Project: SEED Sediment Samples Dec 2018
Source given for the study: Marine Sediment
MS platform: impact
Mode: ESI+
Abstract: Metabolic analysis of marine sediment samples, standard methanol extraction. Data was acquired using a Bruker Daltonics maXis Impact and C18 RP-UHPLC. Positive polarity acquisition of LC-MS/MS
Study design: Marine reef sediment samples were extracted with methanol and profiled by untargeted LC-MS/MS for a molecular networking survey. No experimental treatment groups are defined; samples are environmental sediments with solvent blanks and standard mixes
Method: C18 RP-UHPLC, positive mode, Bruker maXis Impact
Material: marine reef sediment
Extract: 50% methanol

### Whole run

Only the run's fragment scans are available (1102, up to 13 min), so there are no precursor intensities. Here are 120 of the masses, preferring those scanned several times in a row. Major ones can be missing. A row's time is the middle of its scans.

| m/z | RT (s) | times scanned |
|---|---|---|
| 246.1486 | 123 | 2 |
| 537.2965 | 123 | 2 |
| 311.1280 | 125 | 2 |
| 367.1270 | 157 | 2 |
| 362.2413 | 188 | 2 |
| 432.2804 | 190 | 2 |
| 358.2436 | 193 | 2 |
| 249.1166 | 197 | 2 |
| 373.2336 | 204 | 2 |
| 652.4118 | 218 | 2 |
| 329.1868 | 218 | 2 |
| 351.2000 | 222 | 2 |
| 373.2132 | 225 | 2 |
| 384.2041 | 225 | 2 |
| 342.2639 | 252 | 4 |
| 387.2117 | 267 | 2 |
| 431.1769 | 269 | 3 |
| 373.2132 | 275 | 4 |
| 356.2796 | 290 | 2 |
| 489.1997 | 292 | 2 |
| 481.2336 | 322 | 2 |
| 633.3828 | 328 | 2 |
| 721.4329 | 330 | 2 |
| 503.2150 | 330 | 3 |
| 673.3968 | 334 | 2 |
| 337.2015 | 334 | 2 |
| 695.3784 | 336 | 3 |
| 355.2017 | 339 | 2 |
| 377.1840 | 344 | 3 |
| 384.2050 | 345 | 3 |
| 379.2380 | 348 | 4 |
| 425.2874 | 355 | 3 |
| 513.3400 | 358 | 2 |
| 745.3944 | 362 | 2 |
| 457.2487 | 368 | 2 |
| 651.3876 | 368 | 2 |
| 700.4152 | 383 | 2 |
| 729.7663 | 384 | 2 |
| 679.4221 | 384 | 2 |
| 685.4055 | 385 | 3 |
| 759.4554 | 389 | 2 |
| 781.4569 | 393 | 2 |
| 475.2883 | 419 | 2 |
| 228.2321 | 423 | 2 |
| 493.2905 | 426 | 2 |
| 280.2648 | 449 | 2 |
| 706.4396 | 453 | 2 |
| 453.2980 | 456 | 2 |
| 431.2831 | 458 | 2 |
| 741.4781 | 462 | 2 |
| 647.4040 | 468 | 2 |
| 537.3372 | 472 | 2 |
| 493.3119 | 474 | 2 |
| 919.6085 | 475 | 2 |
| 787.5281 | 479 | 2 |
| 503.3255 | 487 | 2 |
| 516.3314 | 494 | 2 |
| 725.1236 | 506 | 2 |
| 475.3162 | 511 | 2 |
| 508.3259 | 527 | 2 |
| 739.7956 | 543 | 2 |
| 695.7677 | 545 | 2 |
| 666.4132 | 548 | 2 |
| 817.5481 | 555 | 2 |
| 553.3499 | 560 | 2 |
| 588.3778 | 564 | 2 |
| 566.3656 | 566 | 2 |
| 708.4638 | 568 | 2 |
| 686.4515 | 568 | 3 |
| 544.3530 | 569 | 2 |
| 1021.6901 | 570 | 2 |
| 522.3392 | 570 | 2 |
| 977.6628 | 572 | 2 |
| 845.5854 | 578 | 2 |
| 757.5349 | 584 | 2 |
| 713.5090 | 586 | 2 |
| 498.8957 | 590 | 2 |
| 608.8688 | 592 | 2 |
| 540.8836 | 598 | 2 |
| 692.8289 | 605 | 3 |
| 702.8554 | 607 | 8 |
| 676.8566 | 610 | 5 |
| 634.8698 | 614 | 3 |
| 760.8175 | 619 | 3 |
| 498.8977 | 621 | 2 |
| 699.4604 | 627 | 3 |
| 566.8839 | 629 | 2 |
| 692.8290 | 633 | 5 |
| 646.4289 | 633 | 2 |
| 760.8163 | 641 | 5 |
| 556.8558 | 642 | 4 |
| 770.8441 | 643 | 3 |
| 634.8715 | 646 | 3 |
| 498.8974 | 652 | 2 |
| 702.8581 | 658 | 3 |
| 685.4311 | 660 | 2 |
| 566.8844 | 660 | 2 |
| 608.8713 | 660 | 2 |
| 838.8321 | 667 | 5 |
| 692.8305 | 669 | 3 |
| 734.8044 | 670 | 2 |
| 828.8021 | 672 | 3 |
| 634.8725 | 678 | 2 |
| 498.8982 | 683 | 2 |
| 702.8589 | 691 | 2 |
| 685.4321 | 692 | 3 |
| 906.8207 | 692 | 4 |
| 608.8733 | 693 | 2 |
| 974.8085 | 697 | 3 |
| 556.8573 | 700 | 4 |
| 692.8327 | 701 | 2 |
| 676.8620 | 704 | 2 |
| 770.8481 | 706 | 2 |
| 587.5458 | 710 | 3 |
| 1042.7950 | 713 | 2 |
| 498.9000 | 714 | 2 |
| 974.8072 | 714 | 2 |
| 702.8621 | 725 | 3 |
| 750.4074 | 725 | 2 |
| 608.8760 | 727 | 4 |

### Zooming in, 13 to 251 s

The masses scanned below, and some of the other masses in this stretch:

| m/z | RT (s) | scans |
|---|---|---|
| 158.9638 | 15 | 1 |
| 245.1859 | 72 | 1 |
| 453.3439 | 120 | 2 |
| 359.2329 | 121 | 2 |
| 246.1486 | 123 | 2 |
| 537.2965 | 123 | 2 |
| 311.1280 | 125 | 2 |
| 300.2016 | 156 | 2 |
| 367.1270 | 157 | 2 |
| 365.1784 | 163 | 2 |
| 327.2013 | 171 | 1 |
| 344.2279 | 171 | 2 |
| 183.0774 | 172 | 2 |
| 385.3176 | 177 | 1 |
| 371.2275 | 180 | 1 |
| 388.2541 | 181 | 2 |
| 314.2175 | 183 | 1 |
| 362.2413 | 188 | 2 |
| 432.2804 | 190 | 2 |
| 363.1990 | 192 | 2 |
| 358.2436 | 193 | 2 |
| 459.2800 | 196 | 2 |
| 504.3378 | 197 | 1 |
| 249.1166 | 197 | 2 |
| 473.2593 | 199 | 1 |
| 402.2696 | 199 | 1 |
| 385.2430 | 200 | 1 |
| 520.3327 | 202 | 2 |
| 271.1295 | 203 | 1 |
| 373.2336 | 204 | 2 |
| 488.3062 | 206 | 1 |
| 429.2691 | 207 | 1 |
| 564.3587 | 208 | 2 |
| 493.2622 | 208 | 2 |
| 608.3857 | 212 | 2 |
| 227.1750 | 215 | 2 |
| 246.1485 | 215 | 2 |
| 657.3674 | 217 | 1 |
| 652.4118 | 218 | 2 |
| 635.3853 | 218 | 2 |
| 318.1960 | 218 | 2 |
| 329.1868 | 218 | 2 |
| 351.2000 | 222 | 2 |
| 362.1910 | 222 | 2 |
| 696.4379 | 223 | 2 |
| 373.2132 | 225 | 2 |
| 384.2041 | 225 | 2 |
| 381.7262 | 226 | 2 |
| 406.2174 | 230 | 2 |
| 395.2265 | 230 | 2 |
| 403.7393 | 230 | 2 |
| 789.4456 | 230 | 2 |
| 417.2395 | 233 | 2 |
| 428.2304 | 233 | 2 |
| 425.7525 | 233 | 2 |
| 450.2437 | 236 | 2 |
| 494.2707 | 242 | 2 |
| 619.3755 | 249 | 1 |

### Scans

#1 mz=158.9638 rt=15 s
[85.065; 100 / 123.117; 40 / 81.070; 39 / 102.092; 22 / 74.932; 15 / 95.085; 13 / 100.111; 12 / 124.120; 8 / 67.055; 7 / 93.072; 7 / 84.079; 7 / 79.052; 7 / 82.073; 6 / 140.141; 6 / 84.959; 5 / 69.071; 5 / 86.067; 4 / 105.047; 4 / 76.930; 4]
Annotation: Unknown.

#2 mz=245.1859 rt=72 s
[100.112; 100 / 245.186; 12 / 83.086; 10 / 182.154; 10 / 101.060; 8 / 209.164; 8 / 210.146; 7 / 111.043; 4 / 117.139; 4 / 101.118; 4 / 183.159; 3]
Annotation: Ion C12H25N2O3+, likely [M+H]+ of C12H24N2O3; structure open. Estimated probability 0.97.
Peak assignments: 83.086: C6H11+ | 100.112: C6H14N+ | 101.060: C5H9O2+ | 182.154: C11H20NO+ (loss of CH5NO2) | 209.164: C12H21N2O+ (loss of 2 H2O) | 245.186: precursor
Candidates for C12H24N2O3 [M+H]+, with the chance of each: 6-(6-aminohexylamino)-6-oxohexanoic acid, NCCCCCCNC(=O)CCCCC(=O)O (in silico) (22%) | something else (78%)

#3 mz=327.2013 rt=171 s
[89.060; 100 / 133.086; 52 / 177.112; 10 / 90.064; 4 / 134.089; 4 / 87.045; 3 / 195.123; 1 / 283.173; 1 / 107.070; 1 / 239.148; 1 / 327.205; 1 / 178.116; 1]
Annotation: Composition C14H31O8+; not identified further. Estimated probability 1.00. Likely class: Organooxygen compounds.
Peak assignments: 89.060: C4H9O2+ | 133.086: C6H13O3+ | 177.112: C8H17O4+ | 327.205: precursor

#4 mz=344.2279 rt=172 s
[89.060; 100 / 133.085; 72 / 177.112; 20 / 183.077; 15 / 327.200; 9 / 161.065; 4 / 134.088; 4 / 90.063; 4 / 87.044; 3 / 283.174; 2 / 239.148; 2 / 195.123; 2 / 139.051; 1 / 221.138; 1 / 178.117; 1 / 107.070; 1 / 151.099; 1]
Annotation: Tentative: heptaethylene glycol (C14H30O8, [M+NH4]+), C(COCCOCCOCCOCCOCCO)OCCO, or a close isomer. Class: Organic oxygen compounds / Organooxygen compounds.
Peak assignments: 87.044: C4H7O2+ | 89.060: C4H9O2+ | 133.085: C6H13O3+ | 195.123: C8H19O5+

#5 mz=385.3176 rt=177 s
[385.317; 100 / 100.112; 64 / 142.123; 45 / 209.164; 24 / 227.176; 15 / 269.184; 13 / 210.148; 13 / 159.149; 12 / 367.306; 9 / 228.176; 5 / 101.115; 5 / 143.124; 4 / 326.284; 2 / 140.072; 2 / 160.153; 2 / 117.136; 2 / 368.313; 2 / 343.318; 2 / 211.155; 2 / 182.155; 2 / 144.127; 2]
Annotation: Ion C20H41N4O3+, likely [M+H]+ of C20H40N4O3; structure open. Estimated probability 0.97. Likely class: Carboxylic acids and derivatives.
Peak assignments: 100.112: C6H14N+ | 142.123: C8H16NO+ | 159.149: C8H19N2O+ | 209.164: C12H21N2O+ | 210.148: C12H20NO2+ | 227.176: C12H23N2O2+ | 367.306: C20H39N4O2+ (loss of H2O) | 385.317: precursor
Candidates for C20H40N4O3 [M+H]+, with the chance of each: CC(=O)NCCCCCCNC(=O)CCCCC(=O)NCCCCCCN (in silico) (19%) | something else (81%)

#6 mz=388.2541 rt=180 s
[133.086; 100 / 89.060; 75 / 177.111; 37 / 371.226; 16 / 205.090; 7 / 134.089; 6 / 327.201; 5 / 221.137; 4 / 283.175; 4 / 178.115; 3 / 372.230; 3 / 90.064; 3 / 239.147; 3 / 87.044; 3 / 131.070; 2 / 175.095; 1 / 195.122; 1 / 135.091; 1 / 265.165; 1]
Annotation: [M+NH4]+ of C16H34O9, probably Octaethylene glycol, OCCOCCOCCOCCOCCOCCOCCOCCO. Estimated probability 0.89. Likely class: Organooxygen compounds.
Peak assignments: 89.060: C4H9O2+ (piece *CCOCCO) | 133.086: C6H13O3+ (piece *CCOCCOCCO) | 177.111: C8H17O4+ (piece *CCOCCOCCOCCO) | 327.201: C14H31O8+ (piece *OCCOCCOCCOCCOCCOCCOCCO) | 371.226: C16H35O9+ (loss of NH3)
Candidates for C16H34O9 [M+NH4]+, with the chance of each: Octaethylene glycol, OCCOCCOCCOCCOCCOCCOCCOCCO (89%) | something else (11%)

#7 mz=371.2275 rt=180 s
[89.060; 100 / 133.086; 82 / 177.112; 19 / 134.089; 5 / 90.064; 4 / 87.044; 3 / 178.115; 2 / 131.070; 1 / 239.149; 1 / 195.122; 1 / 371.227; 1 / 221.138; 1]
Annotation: Comes out with scan 6, and together they fit one molecule, C16H34O9, as [M+NH4]+ there and [M+H]+ here. The ion is then C16H35O9+.
Peak assignments: 89.060: C4H9O2+ | 133.086: C6H13O3+ | 177.112: C8H17O4+ | 371.227: precursor

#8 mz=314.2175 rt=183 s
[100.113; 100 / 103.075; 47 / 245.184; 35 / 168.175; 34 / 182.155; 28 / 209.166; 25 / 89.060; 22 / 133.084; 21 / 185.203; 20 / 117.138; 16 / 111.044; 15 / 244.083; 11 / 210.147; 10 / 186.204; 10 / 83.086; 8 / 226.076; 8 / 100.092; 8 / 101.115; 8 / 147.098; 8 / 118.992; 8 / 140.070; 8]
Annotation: Best ion formula, uncertain: C13H32NO7+. This spectrum alone may not be enough to confirm it. Estimated probability 0.67.
Peak assignments: 83.086: C6H11+ | 89.060: C4H9O2+ | 103.075: C5H11O2+ | 111.044: C6H7O2+ | 168.175: C11H22N+

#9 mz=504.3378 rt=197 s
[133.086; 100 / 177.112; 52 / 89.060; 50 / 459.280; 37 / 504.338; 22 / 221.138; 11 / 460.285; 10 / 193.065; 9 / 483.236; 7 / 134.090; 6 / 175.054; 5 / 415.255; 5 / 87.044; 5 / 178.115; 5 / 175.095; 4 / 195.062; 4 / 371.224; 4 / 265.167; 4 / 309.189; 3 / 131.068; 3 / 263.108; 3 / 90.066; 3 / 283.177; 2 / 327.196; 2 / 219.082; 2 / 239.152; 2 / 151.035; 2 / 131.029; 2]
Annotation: Ion C22H50NO11+, likely [M+NH4]+ of C22H46O11; structure open. Estimated probability 0.93. Likely class: Organooxygen compounds.
Peak assignments: 87.044: C4H7O2+ | 89.060: C4H9O2+ | 133.086: C6H13O3+ | 175.095: C8H15O4+ | 177.112: C8H17O4+ | 193.065: C14H9O+ | 221.138: C10H21O5+ | 415.255: C18H39O10+ (loss of C4H11NO) | 459.280: C20H43O11+ (loss of C2H7N) | 504.338: precursor
Candidates for C22H46O11 [M+NH4]+, with the chance of each: CCOCCOCCOCCOCCOCCOCCOCCOCCOCCOCCO (43%) | something else (57%)

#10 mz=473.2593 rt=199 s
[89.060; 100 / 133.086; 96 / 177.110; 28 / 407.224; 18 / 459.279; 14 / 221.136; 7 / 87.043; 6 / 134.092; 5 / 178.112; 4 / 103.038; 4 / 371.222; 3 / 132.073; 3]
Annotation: Ion C20H41O12+, likely [M+H]+ of C20H40O12; structure open. Estimated probability 0.87.
Peak assignments: 87.043: C4H7O2+ | 89.060: C4H9O2+ | 133.086: C6H13O3+

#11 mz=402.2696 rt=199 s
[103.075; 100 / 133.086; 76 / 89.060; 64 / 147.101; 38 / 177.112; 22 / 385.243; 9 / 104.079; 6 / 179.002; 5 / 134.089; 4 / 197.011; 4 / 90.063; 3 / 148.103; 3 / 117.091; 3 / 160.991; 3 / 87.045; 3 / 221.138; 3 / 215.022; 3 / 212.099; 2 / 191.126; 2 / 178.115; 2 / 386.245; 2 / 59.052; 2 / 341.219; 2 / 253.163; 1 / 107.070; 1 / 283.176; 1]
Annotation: [M+NH4]+ of C17H36O9, probably COCCOCCOCCOCCOCCOCCOCCOCCO. Estimated probability 0.77. Likely class: Organooxygen compounds.
Peak assignments: 89.060: C4H9O2+ | 103.075: C5H11O2+ (piece *CCOCCOC) | 133.086: C6H13O3+ | 147.101: C7H15O3+ (piece *CCOCCOCCOC) | 177.112: C8H17O4+ | 385.243: C17H37O9+ (loss of NH3)
Candidates for C17H36O9 [M+NH4]+, with the chance of each: COCCOCCOCCOCCOCCOCCOCCOCCO (77%) | something else (23%)

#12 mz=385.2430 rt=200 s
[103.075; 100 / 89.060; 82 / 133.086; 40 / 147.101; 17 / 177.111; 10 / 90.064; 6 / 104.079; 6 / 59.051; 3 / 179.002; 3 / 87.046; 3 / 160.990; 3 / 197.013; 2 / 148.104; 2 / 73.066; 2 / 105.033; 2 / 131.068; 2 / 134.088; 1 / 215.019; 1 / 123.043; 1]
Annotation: Appears at about the same time as scan 11, and together they fit one molecule, C17H36O9, as [M+NH4]+ there and [M+H]+ here. Tentatively COCCOCCOCCOCCOCCOCCOCCOCCO (C17H36O9, [M+H]+). Estimated probability 0.67. Likely class: Organooxygen compounds.
Peak assignments: 89.060: C4H9O2+ | 103.075: C5H11O2+ | 133.086: C6H13O3+ | 147.101: C7H15O3+ | 177.111: C8H17O4+
Candidates for C17H36O9 [M+H]+, with the chance of each: COCCOCCOCCOCCOCCOCCOCCOCCO (67%) | something else (33%)

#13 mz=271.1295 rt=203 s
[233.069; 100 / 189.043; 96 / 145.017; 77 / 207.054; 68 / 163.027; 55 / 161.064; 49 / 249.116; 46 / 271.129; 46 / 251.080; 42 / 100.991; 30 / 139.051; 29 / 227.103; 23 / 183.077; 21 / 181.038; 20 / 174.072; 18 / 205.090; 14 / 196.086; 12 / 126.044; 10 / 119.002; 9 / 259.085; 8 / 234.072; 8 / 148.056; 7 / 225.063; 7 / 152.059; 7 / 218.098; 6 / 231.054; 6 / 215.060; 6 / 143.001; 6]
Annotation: Probably not a sample metabolite as such: calcium adduct ion, CaC9H24N2O3Na+. Estimated probability 0.55.

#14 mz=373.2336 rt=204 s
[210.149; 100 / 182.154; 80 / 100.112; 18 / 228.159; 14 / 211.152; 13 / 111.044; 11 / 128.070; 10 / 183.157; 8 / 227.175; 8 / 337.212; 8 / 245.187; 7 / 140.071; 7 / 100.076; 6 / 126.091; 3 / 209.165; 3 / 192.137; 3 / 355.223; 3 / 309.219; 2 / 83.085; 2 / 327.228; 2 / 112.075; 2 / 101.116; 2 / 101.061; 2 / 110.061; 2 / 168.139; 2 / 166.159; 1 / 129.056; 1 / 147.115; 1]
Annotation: [M+H]+ of C18H32N2O6, probably O=C(O)CCCCC(=O)NCCCCCCNC(=O)CCCCC(=O)O. Estimated probability 0.78.
Peak assignments: 100.076: C5H10NO+ | 100.112: C6H14N+ | 111.044: C6H7O2+ | 128.070: C6H10NO2+ | 140.071: C7H10NO2+ | 182.154: C11H20NO+ | 210.149: C12H20NO2+ | 227.175: C12H23N2O2+ | 228.159: C12H22NO3+ (piece *CCCCCCNC(=O)CCCCC(=O)O) | 337.212: C18H29N2O4+ (loss of 2 H2O)
Candidates for C18H32N2O6 [M+H]+, with the chance of each: O=C(O)CCCCC(=O)NCCCCCCNC(=O)CCCCC(=O)O (78%) | something else (22%)

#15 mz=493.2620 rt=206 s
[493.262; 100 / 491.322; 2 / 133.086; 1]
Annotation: Composition C21H42NaO11+; not identified further. This ion alone may not settle the call.

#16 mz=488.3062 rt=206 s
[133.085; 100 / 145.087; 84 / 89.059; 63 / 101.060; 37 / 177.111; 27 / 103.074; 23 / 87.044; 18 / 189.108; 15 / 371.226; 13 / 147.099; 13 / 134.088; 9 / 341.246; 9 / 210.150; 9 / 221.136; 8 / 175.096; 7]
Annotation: Tentatively CCOC(=O)CCOCCOCCOCCOCCOCCOCCOCCOCCO (C21H42O11, [M+NH4]+). Estimated probability 0.63.
Peak assignments: 87.044: C4H7O2+ | 89.059: C4H9O2+ | 101.060: C5H9O2+ | 103.074: C5H11O2+ | 133.085: C6H13O3+ | 145.087: C7H13O3+ | 175.096: C8H15O4+ | 177.111: C8H17O4+ | 210.150: C12H20NO2+ | 371.226: C16H35O9+
Candidates for C21H42O11 [M+NH4]+, with the chance of each: CCOC(=O)CCOCCOCCOCCOCCOCCOCCOCCOCCO (63%) | something else (37%)

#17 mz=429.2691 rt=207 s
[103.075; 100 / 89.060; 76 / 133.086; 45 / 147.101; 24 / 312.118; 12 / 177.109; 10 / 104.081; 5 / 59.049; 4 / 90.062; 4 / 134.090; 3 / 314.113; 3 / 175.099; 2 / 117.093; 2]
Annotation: [M+H]+ of C19H40O10, probably nonaethylene glycol monomethyl ether, COCCOCCOCCOCCOCCOCCOCCOCCOCCO. Estimated probability 0.76. Likely class: Organooxygen compounds.
Peak assignments: 89.060: C4H9O2+ | 103.075: C5H11O2+ (piece *CCOCCOC) | 133.086: C6H13O3+ | 147.101: C7H15O3+ (piece *CCOCCOCCOC)
Candidates for C19H40O10 [M+H]+, with the chance of each: nonaethylene glycol monomethyl ether, COCCOCCOCCOCCOCCOCCOCCOCCOCCO (76%) | something else (24%)

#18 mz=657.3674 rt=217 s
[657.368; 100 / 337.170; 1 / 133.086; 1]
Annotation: Composition C28H58NaO15+; not identified further. This ion alone may not settle the call.

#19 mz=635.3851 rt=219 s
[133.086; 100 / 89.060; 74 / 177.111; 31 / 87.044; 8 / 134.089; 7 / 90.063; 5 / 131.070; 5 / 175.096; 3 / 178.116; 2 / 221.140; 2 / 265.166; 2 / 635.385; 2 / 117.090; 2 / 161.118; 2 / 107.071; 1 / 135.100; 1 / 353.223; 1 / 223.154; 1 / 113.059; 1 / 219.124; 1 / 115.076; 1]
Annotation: [M+H]+ of C28H58O15, probably HO-PEG14-OH, OCCOCCOCCOCCOCCOCCOCCOCCOCCOCCOCCOCCOCCOCCO. Estimated probability 0.82. Likely class: Organooxygen compounds.
Peak assignments: 87.044: C4H7O2+ | 89.060: C4H9O2+ (piece *CCOCCO) | 131.070: C6H11O3+ | 133.086: C6H13O3+ (piece *CCOCCOCCO) | 635.385: precursor
Candidates for C28H58O15 [M+H]+, with the chance of each: HO-PEG14-OH, OCCOCCOCCOCCOCCOCCOCCOCCOCCOCCOCCOCCOCCOCCO (82%) | something else (18%)

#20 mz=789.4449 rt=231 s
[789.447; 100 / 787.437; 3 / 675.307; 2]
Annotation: Best ion formula, uncertain: C34H70NaO18+. This scan alone may not settle the call.

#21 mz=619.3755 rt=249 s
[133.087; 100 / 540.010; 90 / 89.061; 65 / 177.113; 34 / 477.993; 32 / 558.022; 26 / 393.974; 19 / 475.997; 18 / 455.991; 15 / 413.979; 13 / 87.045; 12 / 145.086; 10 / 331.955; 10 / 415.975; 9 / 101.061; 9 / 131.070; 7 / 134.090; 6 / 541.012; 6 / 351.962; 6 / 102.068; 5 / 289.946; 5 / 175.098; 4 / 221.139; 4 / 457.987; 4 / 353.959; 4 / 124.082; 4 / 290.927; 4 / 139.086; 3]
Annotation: Fragments with one fitting formula: 145.086 C7H13O3+, 131.070 C6H11O3+, 87.045 C4H7O2+.

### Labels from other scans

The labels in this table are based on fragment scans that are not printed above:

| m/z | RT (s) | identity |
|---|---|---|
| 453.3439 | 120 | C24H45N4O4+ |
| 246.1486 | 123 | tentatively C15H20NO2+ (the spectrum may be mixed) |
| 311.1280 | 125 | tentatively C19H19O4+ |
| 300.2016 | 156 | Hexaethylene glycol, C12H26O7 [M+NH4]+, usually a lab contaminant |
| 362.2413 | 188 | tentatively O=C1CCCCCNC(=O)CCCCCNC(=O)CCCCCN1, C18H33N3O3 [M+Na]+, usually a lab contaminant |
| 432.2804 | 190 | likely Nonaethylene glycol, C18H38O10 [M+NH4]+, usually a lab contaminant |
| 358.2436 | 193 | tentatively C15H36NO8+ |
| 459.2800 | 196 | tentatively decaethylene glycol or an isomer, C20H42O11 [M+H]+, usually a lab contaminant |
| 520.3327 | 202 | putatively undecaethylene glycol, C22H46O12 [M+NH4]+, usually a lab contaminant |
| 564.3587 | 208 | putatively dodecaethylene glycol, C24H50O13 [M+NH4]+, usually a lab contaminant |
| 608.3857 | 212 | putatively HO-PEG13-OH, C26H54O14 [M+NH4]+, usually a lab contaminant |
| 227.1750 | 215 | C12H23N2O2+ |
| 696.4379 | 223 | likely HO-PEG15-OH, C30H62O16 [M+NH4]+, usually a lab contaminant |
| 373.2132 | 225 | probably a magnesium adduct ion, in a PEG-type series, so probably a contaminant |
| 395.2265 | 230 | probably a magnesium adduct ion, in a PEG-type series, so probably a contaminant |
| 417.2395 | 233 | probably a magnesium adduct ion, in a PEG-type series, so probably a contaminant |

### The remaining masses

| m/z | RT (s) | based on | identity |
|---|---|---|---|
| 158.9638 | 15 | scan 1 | not assigned |
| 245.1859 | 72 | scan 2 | probably C12H24N2O3 [M+H]+ |
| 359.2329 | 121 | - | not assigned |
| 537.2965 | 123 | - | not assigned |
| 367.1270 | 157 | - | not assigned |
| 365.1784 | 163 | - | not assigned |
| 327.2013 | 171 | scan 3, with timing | probably [M+H]+ of the molecule that gives 344.2279 (tentatively heptaethylene glycol or an isomer), usually a lab contaminant |
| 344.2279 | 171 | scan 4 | tentatively heptaethylene glycol or an isomer, C14H30O8 [M+NH4]+, usually a lab contaminant |
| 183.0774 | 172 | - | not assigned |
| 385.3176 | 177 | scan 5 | probably C20H40N4O3 [M+H]+ |
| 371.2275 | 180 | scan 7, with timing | probably [M+H]+ of the molecule that gives 388.2541 (likely Octaethylene glycol), usually a lab contaminant |
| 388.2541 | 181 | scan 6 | likely Octaethylene glycol, C16H34O9 [M+NH4]+, usually a lab contaminant |
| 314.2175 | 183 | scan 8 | tentatively C13H32NO7+ |
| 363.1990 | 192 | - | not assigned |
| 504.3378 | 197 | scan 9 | probably C22H46O11 [M+NH4]+, in a PEG-type series, so probably a contaminant |
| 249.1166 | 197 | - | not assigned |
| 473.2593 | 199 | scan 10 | probably C20H40O12 [M+H]+ |
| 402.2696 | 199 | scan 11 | likely COCCOCCOCCOCCOCCOCCOCCOCCO, C17H36O9 [M+NH4]+, usually a lab contaminant |
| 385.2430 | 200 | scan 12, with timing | probably [M+H]+ of the molecule that gives 402.2696 (likely COCCOCCOCCOCCOCCOCCOCCOCCO), usually a lab contaminant |
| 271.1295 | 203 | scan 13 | probably a calcium adduct ion |
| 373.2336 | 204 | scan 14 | likely O=C(O)CCCCC(=O)NCCCCCCNC(=O)CCCCC(=O)O, C18H32N2O6 [M+H]+, usually a lab contaminant |
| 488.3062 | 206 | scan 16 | tentatively CCOC(=O)CCOCCOCCOCCOCCOCCOCCOCCOCCO, C21H42O11 [M+NH4]+, usually a lab contaminant |
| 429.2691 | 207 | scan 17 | likely nonaethylene glycol monomethyl ether, C19H40O10 [M+H]+, usually a lab contaminant |
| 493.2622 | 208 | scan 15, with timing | probably [M+Na]+ of the molecule that gives 488.3062 (tentatively CCOC(=O)CCOCCOCCOCCOCCOCCOCCOCCOCCO), usually a lab contaminant |
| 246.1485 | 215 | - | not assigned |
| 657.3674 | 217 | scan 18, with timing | probably [M+Na]+ of the molecule that gives 635.3853 (likely HO-PEG14-OH), usually a lab contaminant |
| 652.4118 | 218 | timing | probably [M+NH4]+ of the molecule that gives 635.3853 (likely HO-PEG14-OH), usually a lab contaminant |
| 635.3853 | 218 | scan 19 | likely HO-PEG14-OH, C28H58O15 [M+H]+, usually a lab contaminant |
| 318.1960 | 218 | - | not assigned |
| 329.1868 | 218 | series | probably a PEG-type polymer or detergent, in a series with steps of C2H4O |
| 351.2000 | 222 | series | probably a PEG-type polymer or detergent, in a series with steps of C2H4O |
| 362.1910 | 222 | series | probably a PEG-type polymer or detergent, in a series with steps of C2H4O |
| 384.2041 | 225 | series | probably a PEG-type polymer or detergent, in a series with steps of C2H4O |
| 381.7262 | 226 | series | probably a PEG-type polymer or detergent, in a series with steps of C2H4O |
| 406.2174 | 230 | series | probably a PEG-type polymer or detergent, in a series with steps of C2H4O |
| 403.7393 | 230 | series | probably a PEG-type polymer or detergent, in a series with steps of C2H4O |
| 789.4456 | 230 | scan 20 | tentatively C34H70NaO18+ |
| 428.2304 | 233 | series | probably a PEG-type polymer or detergent, in a series with steps of C2H4O |
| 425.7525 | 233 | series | probably a PEG-type polymer or detergent, in a series with steps of C2H4O |
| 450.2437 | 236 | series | probably a PEG-type polymer or detergent, in a series with steps of C2H4O |
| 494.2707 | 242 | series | probably a PEG-type polymer or detergent, in a series with steps of C2H4O |
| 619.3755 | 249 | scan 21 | not assigned |

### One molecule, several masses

- At 171 s, 2 masses probably come from one molecule, tentatively heptaethylene glycol or an isomer (C14H30O8), usually a lab contaminant: 344.2279 [M+NH4]+ and 327.2013 [M+H]+.
- At 181 s, 2 masses probably come from one molecule, likely Octaethylene glycol (C16H34O9), usually a lab contaminant: 388.2541 [M+NH4]+ and 371.2275 [M+H]+.
- At 199 s, 2 masses probably come from one molecule, likely COCCOCCOCCOCCOCCOCCOCCOCCO (C17H36O9), usually a lab contaminant: 402.2696 [M+NH4]+ and 385.2430 [M+H]+.
- At 206 s, 2 masses probably come from one molecule, tentatively CCOC(=O)CCOCCOCCOCCOCCOCCOCCOCCOCCO (C21H42O11), usually a lab contaminant: 488.3062 [M+NH4]+ and 493.2622 [M+Na]+.
- At 218 s, 3 masses probably come from one molecule, likely HO-PEG14-OH (C28H58O15), usually a lab contaminant: 635.3853 [M+H]+, 657.3674 [M+Na]+ and 652.4118 [M+NH4]+.